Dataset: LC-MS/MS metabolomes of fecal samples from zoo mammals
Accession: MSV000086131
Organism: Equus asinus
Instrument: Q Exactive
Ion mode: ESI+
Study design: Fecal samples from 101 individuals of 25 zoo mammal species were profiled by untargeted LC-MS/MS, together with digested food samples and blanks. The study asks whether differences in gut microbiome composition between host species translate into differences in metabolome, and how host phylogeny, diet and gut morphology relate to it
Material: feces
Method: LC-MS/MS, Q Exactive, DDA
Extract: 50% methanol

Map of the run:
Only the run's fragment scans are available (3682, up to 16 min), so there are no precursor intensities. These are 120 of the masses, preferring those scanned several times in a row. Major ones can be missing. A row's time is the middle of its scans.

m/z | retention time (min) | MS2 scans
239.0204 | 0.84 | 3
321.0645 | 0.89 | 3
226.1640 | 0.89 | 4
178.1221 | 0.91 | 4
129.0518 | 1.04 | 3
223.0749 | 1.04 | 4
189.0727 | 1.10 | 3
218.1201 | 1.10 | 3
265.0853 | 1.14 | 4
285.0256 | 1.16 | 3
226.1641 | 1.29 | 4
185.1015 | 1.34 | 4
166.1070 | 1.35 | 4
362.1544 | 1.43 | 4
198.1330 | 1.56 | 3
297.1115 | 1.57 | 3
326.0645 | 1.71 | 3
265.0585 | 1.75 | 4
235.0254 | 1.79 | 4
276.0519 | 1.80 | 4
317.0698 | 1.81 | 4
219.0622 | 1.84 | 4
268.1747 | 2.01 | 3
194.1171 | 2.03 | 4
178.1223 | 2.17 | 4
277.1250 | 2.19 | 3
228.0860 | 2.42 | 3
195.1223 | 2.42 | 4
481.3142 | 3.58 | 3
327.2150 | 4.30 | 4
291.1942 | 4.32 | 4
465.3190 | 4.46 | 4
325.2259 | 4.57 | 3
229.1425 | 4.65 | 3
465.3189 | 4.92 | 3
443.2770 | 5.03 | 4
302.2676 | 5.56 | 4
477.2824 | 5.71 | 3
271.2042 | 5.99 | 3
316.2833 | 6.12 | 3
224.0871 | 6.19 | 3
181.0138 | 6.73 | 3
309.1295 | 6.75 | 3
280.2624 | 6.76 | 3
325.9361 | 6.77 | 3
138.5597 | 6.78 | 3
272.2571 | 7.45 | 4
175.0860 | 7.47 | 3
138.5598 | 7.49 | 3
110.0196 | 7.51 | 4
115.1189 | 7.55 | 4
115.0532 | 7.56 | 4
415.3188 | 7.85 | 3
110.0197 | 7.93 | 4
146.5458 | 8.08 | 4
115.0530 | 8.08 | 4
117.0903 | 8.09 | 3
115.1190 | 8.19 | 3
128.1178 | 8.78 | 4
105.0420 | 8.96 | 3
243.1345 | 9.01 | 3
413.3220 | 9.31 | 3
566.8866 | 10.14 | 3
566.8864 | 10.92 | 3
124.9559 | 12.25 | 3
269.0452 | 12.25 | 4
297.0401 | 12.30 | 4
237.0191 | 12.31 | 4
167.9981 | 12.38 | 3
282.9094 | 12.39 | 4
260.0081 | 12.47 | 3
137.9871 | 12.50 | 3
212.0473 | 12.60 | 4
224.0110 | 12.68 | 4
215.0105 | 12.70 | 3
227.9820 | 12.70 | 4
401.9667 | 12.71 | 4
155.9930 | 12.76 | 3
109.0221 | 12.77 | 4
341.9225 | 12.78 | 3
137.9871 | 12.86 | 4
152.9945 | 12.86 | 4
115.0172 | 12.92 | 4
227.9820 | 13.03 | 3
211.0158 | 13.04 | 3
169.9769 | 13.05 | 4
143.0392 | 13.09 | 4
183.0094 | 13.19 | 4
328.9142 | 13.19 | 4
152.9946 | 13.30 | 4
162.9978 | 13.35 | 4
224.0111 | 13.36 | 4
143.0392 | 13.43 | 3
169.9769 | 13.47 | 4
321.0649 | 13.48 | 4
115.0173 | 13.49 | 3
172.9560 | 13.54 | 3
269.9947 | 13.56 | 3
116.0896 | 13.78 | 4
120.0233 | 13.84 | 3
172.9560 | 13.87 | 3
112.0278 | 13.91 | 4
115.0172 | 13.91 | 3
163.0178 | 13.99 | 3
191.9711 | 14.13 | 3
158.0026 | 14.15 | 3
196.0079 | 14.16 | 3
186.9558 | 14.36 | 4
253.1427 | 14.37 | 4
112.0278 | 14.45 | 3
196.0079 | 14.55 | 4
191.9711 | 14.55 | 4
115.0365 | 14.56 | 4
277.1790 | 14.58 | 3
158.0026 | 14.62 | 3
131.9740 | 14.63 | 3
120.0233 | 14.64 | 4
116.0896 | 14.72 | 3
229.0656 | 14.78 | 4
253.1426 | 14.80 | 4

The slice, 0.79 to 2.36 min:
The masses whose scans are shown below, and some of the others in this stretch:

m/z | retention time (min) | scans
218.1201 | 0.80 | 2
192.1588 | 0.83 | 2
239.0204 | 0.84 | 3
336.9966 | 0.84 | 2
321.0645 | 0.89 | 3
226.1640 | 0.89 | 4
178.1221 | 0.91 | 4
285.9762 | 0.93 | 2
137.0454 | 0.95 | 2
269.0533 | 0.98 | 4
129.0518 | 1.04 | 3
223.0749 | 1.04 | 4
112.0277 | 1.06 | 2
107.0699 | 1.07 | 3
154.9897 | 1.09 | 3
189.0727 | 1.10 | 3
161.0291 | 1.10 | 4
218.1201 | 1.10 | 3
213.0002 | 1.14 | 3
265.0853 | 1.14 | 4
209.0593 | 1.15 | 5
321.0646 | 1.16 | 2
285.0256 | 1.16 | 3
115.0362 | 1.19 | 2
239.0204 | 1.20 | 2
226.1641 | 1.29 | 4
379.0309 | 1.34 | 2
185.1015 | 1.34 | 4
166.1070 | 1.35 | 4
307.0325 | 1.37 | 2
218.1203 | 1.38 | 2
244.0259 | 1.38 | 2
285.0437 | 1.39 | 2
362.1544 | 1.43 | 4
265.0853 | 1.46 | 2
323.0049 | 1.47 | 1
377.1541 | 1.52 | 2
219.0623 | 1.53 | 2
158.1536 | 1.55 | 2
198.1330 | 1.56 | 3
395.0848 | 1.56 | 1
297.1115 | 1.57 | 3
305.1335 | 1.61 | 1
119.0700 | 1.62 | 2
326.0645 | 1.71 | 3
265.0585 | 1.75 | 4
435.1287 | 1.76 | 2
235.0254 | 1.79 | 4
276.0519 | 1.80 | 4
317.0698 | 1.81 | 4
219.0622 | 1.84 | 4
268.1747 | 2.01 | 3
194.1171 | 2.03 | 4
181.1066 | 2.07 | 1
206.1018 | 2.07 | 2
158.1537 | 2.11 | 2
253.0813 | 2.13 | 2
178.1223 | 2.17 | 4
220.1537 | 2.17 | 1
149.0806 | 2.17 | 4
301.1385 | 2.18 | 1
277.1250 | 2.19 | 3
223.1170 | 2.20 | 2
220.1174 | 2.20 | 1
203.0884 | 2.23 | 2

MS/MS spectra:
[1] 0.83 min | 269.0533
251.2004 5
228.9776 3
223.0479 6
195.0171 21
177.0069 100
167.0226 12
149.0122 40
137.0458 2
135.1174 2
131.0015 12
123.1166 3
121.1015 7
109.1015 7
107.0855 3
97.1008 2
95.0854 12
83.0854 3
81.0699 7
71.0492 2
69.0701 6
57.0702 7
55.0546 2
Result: Likely metal adduct ion. (p = 0.77)

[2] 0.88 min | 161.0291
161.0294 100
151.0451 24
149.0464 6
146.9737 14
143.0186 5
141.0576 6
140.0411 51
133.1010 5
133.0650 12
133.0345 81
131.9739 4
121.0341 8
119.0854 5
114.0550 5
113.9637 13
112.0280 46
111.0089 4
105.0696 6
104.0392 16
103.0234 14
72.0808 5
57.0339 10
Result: Probably not a sample metabolite as such: magnesium adduct ion, MgC5H8NO2Na+. (p = 0.67)

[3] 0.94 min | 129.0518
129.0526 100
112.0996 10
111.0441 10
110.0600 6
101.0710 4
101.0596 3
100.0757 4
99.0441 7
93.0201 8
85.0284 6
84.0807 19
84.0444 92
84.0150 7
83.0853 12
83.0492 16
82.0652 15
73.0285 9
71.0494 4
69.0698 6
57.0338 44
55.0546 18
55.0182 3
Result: Fragments with one fitting formula: 85.0284 C4H5O2+, 84.0444 C4H6NO+, 73.0285 C3H5O2+, 57.0338 C3H5O+. Commonly read as 84.0444 (glutamate or glutamine fragment), though other structures fit.

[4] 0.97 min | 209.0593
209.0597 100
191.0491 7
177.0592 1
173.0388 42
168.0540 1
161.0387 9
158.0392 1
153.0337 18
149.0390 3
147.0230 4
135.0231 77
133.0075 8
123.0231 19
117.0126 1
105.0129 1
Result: Probably not a sample metabolite as such: calcium adduct ion, CaC8H13N2O2+. This scan alone may not settle the call. (p = 0.69)

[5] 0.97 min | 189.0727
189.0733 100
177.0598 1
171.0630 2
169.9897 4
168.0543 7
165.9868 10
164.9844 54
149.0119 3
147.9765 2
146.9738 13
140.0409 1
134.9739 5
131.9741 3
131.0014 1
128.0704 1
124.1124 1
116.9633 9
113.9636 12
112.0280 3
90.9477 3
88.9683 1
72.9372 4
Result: The ion is C6H14NaO5+. Another ion of the same compound would help confirm this.

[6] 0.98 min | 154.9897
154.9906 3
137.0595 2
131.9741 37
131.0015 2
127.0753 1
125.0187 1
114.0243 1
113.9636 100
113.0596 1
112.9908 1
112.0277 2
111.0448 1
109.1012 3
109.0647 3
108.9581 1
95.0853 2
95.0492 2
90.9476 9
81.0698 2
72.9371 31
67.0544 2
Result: Likely inorganic or metal-containing ion. (p = 0.80)

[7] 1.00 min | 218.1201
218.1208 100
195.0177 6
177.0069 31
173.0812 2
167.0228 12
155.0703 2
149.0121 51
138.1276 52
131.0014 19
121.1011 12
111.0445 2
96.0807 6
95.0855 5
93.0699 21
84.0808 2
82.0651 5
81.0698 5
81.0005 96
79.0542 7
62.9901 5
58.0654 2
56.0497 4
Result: Best ion formula, uncertain: C10H20NO2S+. (p = 0.58).
Possible structures for C10H19NO2S [M+H]+ (probability):
9-methylsulfonylnonanenitrile, CS(=O)(=O)CCCCCCCCC#N: 44%
not listed: 56%

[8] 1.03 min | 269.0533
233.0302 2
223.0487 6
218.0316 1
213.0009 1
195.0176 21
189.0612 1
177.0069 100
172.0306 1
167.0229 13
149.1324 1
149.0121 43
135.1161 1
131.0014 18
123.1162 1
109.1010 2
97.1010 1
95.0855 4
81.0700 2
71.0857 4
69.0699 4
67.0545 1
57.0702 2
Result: Likely metal adduct ion. (p = 0.77)

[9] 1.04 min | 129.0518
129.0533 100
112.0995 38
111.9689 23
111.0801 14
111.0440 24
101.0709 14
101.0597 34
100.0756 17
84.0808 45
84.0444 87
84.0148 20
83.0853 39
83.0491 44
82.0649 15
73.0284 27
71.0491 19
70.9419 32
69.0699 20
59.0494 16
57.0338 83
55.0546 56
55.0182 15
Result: Fragments with one fitting formula: 84.0444 C4H6NO+, 73.0284 C3H5O2+, 59.0494 C3H7O+, 57.0338 C3H5O+, 55.0182 C3H3O+. Commonly read as 84.0444 (glutamate or glutamine fragment), though other structures fit.

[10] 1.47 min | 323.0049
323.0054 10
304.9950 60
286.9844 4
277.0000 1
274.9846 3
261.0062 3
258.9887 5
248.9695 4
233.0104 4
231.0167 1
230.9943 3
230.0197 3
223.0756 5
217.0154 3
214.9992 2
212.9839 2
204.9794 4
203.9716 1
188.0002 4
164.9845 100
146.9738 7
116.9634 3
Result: Probably not a sample metabolite as such: iron adduct ion, FeC9H15O9+. (p = 0.75)

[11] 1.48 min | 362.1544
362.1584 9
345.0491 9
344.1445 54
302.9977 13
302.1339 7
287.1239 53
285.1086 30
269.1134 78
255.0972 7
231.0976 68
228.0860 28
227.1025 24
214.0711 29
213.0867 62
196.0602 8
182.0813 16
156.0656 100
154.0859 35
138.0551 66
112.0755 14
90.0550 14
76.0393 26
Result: Ion C14H24N3O8+, likely [M+H]+ of C14H23N3O8; structure open. (p = 0.97) Likely class: Carboxylic acids and derivatives.

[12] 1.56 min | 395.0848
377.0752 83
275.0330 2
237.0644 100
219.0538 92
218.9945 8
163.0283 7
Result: Candidate ion formulas, none certain: C12H19N4O9S+, score 0.22. Mass differences fit H2O to 377.0752, C6H8O6 to 219.0538.

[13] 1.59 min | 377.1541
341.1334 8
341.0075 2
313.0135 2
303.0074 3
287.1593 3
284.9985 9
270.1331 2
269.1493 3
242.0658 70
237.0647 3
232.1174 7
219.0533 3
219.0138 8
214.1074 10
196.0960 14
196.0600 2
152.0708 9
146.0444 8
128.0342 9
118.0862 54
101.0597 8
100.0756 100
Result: Assigned ions: 242.0658 C10H12NO6+, 196.0960 C10H14NO3+, 118.0862 C5H12NO2+, 100.0756 C5H10NO+. Ion C15H25N2O9+, likely [M+H]+ of C15H24N2O9; structure open. (p = 0.81) Likely class: Carboxylic acids and derivatives.

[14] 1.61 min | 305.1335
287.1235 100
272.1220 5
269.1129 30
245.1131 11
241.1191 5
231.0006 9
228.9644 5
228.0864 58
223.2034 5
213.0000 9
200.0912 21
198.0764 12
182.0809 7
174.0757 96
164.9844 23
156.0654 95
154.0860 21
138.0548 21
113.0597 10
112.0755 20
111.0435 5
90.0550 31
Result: Assigned product ions: 287.1235 C12H19N2O6+, 174.0757 C7H12NO4+, 156.0654 C7H10NO3+. Ion C12H21N2O7+, likely [M+H]+ of C12H20N2O7; structure open. (p = 0.96).
Possible structures for C12H20N2O7 [M+H]+ (probability):
dysiherbaine, CNC1C(O)COC2CC(CC(N)C(=O)O)(C(=O)O)OC21: 7%
CC(=O)NC(CCC(O)CC(=O)NC(C)C(=O)O)C(=O)O (in silico): 4%
not listed: 89%

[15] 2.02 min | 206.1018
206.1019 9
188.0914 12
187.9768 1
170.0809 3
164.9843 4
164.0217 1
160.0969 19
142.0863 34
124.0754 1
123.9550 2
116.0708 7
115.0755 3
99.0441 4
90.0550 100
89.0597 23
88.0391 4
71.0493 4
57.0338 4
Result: Fragment formulas: 188.0914 C8H14NO4+, 160.0969 C7H14NO3+, 142.0863 C7H12NO2+, 116.0708 C5H10NO2+, 90.0550 C3H8NO2+, 89.0597 C4H9O2+. Ion C8H16NO5+, likely [M+H]+ of C8H15NO5; structure open. (p = 0.99) Likely class: Carboxylic acids and derivatives.

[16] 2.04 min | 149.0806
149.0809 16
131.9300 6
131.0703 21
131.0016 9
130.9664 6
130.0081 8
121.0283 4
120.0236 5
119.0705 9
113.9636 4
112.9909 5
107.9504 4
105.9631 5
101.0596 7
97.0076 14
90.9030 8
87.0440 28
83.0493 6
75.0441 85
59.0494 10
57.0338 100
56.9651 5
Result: The ion is C6H13O4+. (p = 0.99)

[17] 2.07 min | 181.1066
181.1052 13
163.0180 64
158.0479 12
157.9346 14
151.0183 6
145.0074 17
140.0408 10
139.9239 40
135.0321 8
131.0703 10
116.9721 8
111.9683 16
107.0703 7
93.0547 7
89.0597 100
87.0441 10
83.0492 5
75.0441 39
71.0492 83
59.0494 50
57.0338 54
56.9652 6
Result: Ion C7H17O5+, likely [M+H]+ of C7H16O5; structure open. (p = 0.98). Likely class: Glycerolipids.
Possible structures for C7H16O5 [M+H]+ (probability):
3-(2-hydroxy-3-methoxypropoxy)propane-1,2-diol, COCC(O)COCC(O)CO: 16%
3-[(2S)-3-hydroxy-2-methoxypropoxy]propane-1,2-diol, COC(CO)COCC(O)CO: 12%
COCC(CO)OC(CO)CO (in silico): 5%
2-(2-hydroxy-3-methoxypropoxy)propane-1,3-diol, COCC(O)COC(CO)CO: 4%
not listed: 63%

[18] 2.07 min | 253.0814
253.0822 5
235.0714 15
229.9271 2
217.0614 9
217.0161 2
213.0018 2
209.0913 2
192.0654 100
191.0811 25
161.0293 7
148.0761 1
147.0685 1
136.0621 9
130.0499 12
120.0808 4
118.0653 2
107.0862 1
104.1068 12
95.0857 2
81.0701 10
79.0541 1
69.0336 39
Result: Fragment formulas: 192.0654 C10H10NO3+, 69.0336 C4H5O+. Best ion formula, uncertain: C11H13N2O5+. (p = 0.51)

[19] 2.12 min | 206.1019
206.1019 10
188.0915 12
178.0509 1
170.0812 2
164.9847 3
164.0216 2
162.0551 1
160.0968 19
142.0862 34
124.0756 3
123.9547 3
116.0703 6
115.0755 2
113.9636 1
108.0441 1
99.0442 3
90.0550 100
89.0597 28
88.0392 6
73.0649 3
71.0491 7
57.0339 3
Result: Ion C8H16NO5+, likely [M+H]+ of C8H15NO5; structure open. (p = 0.99) Likely class: Carboxylic acids and derivatives.

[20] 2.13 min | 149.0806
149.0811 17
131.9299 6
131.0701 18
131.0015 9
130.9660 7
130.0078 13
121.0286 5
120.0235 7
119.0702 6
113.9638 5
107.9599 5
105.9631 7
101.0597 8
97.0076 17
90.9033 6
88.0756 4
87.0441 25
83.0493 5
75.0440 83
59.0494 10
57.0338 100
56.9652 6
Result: The ion is C6H13O4+. (p = 0.99)

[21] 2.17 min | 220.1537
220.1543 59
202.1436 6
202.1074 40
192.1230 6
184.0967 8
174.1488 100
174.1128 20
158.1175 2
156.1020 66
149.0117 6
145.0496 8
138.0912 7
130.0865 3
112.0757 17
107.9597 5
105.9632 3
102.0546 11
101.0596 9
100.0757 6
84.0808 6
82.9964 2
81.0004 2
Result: Peaks explained: 174.1488 C9H20NO2+, 174.1128 C8H16NO3+, 156.1020 C8H14NO2+, 112.0757 C6H10NO+, 102.0546 C4H8NO2+, 101.0596 C5H9O2+. Ion C10H22NO4+, likely [M+H]+ of C10H21NO4; structure open. (p = 0.97)

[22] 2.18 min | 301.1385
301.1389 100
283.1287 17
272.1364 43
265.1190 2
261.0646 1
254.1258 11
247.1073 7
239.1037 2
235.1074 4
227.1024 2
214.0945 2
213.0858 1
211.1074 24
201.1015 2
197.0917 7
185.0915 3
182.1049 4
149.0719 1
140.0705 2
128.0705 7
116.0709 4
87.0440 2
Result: Ion C13H21N2O6+, likely [M+H]+ of C13H20N2O6; structure open. (p = 0.75)

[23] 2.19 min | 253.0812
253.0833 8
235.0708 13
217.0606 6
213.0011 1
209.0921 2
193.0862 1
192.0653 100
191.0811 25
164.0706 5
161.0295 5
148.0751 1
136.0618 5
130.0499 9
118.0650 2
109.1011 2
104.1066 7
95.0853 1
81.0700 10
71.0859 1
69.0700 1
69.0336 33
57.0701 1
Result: Best ion formula, uncertain: C11H13N2O5+. (p = 0.51)

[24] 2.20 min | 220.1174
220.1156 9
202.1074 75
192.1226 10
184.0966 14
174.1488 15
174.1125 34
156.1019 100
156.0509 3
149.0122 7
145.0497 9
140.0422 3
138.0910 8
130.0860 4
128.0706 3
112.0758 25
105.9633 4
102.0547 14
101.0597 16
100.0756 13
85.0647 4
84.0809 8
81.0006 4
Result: Assigned product ions: 202.1074 C9H16NO4+, 156.1019 C8H14NO2+. Ion C9H18NO5+, likely [M+H]+ of C9H17NO5; structure open. (p = 0.96)

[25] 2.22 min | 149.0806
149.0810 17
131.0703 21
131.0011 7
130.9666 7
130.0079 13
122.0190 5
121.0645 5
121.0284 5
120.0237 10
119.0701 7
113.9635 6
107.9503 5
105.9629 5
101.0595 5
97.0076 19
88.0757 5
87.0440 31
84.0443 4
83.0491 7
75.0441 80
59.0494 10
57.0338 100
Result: The ion is C6H13O4+. (p = 0.99)

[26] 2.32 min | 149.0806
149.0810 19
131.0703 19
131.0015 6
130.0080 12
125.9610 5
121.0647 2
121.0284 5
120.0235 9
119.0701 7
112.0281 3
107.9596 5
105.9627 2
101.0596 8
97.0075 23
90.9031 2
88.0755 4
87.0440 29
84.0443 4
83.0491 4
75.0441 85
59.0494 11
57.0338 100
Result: The ion is C6H13O4+. (p = 0.99)

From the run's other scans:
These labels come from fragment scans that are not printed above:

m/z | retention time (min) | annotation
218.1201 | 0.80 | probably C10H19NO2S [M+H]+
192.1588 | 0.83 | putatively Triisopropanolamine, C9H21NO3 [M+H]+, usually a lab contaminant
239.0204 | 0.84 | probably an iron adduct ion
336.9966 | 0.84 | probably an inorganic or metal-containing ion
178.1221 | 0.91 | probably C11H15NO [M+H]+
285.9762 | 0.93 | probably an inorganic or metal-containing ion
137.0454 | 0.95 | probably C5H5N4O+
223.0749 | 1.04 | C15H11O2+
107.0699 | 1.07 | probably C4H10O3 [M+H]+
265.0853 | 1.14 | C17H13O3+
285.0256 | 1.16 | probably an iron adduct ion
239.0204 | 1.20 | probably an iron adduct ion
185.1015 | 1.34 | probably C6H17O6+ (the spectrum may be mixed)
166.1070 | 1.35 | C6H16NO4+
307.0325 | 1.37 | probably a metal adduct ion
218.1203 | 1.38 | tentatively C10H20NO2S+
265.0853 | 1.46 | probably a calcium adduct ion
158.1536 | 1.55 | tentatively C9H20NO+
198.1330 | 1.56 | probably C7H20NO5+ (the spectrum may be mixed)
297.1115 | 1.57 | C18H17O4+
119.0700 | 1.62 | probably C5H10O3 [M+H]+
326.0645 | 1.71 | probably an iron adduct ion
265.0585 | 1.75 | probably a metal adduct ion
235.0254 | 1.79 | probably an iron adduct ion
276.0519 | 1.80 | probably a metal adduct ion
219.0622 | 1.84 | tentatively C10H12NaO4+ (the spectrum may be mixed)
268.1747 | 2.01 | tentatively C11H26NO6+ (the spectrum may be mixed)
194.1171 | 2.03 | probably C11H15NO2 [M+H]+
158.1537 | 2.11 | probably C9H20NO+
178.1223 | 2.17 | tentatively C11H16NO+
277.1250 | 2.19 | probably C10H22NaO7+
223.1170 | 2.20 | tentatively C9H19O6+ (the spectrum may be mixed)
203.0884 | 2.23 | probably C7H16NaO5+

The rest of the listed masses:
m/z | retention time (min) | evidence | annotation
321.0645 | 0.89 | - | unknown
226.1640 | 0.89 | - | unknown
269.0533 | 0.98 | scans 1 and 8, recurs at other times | probably a metal adduct ion (perhaps background, or a peak's tail)
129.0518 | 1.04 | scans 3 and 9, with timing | probably [M+Na]+ of the molecule that gives 107.0699 (C4H10O3)
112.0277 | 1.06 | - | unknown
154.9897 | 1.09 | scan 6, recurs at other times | probably an inorganic or metal-containing ion (perhaps background, or a peak's tail)
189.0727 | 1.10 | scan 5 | probably C6H14NaO5+
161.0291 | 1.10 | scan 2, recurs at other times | probably a magnesium adduct ion (perhaps background, or a peak's tail)
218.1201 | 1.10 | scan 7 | tentatively C10H20NO2S+
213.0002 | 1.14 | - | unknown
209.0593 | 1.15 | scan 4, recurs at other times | probably a calcium adduct ion (perhaps background, or a peak's tail)
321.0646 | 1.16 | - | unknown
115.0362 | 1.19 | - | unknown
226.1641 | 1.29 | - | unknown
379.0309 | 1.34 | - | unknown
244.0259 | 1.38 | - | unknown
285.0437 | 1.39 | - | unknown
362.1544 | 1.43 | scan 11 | probably C14H23N3O8 [M+H]+
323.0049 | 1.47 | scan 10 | probably an iron adduct ion
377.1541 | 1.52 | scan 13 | probably C15H24N2O9 [M+H]+
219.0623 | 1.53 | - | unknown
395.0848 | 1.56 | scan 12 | unknown
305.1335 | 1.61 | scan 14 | probably C12H20N2O7 [M+H]+
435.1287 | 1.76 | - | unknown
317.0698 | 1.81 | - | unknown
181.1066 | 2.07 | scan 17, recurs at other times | probably C7H16O5 [M+H]+ (perhaps background, or a peak's tail)
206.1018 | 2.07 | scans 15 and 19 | probably C8H15NO5 [M+H]+
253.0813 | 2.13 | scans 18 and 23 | tentatively C11H13N2O5+
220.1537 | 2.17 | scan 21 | probably C10H21NO4 [M+H]+
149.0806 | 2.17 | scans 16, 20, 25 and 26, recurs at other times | C6H13O4+ (perhaps background, or a peak's tail)
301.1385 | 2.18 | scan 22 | probably C13H20N2O6 [M+H]+
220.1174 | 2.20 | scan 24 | probably C9H17NO5 [M+H]+

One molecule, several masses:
- At 1.07 min, 2 masses probably come from one molecule, C4H10O3: 107.0699 [M+H]+ and 129.0518 [M+Na]+.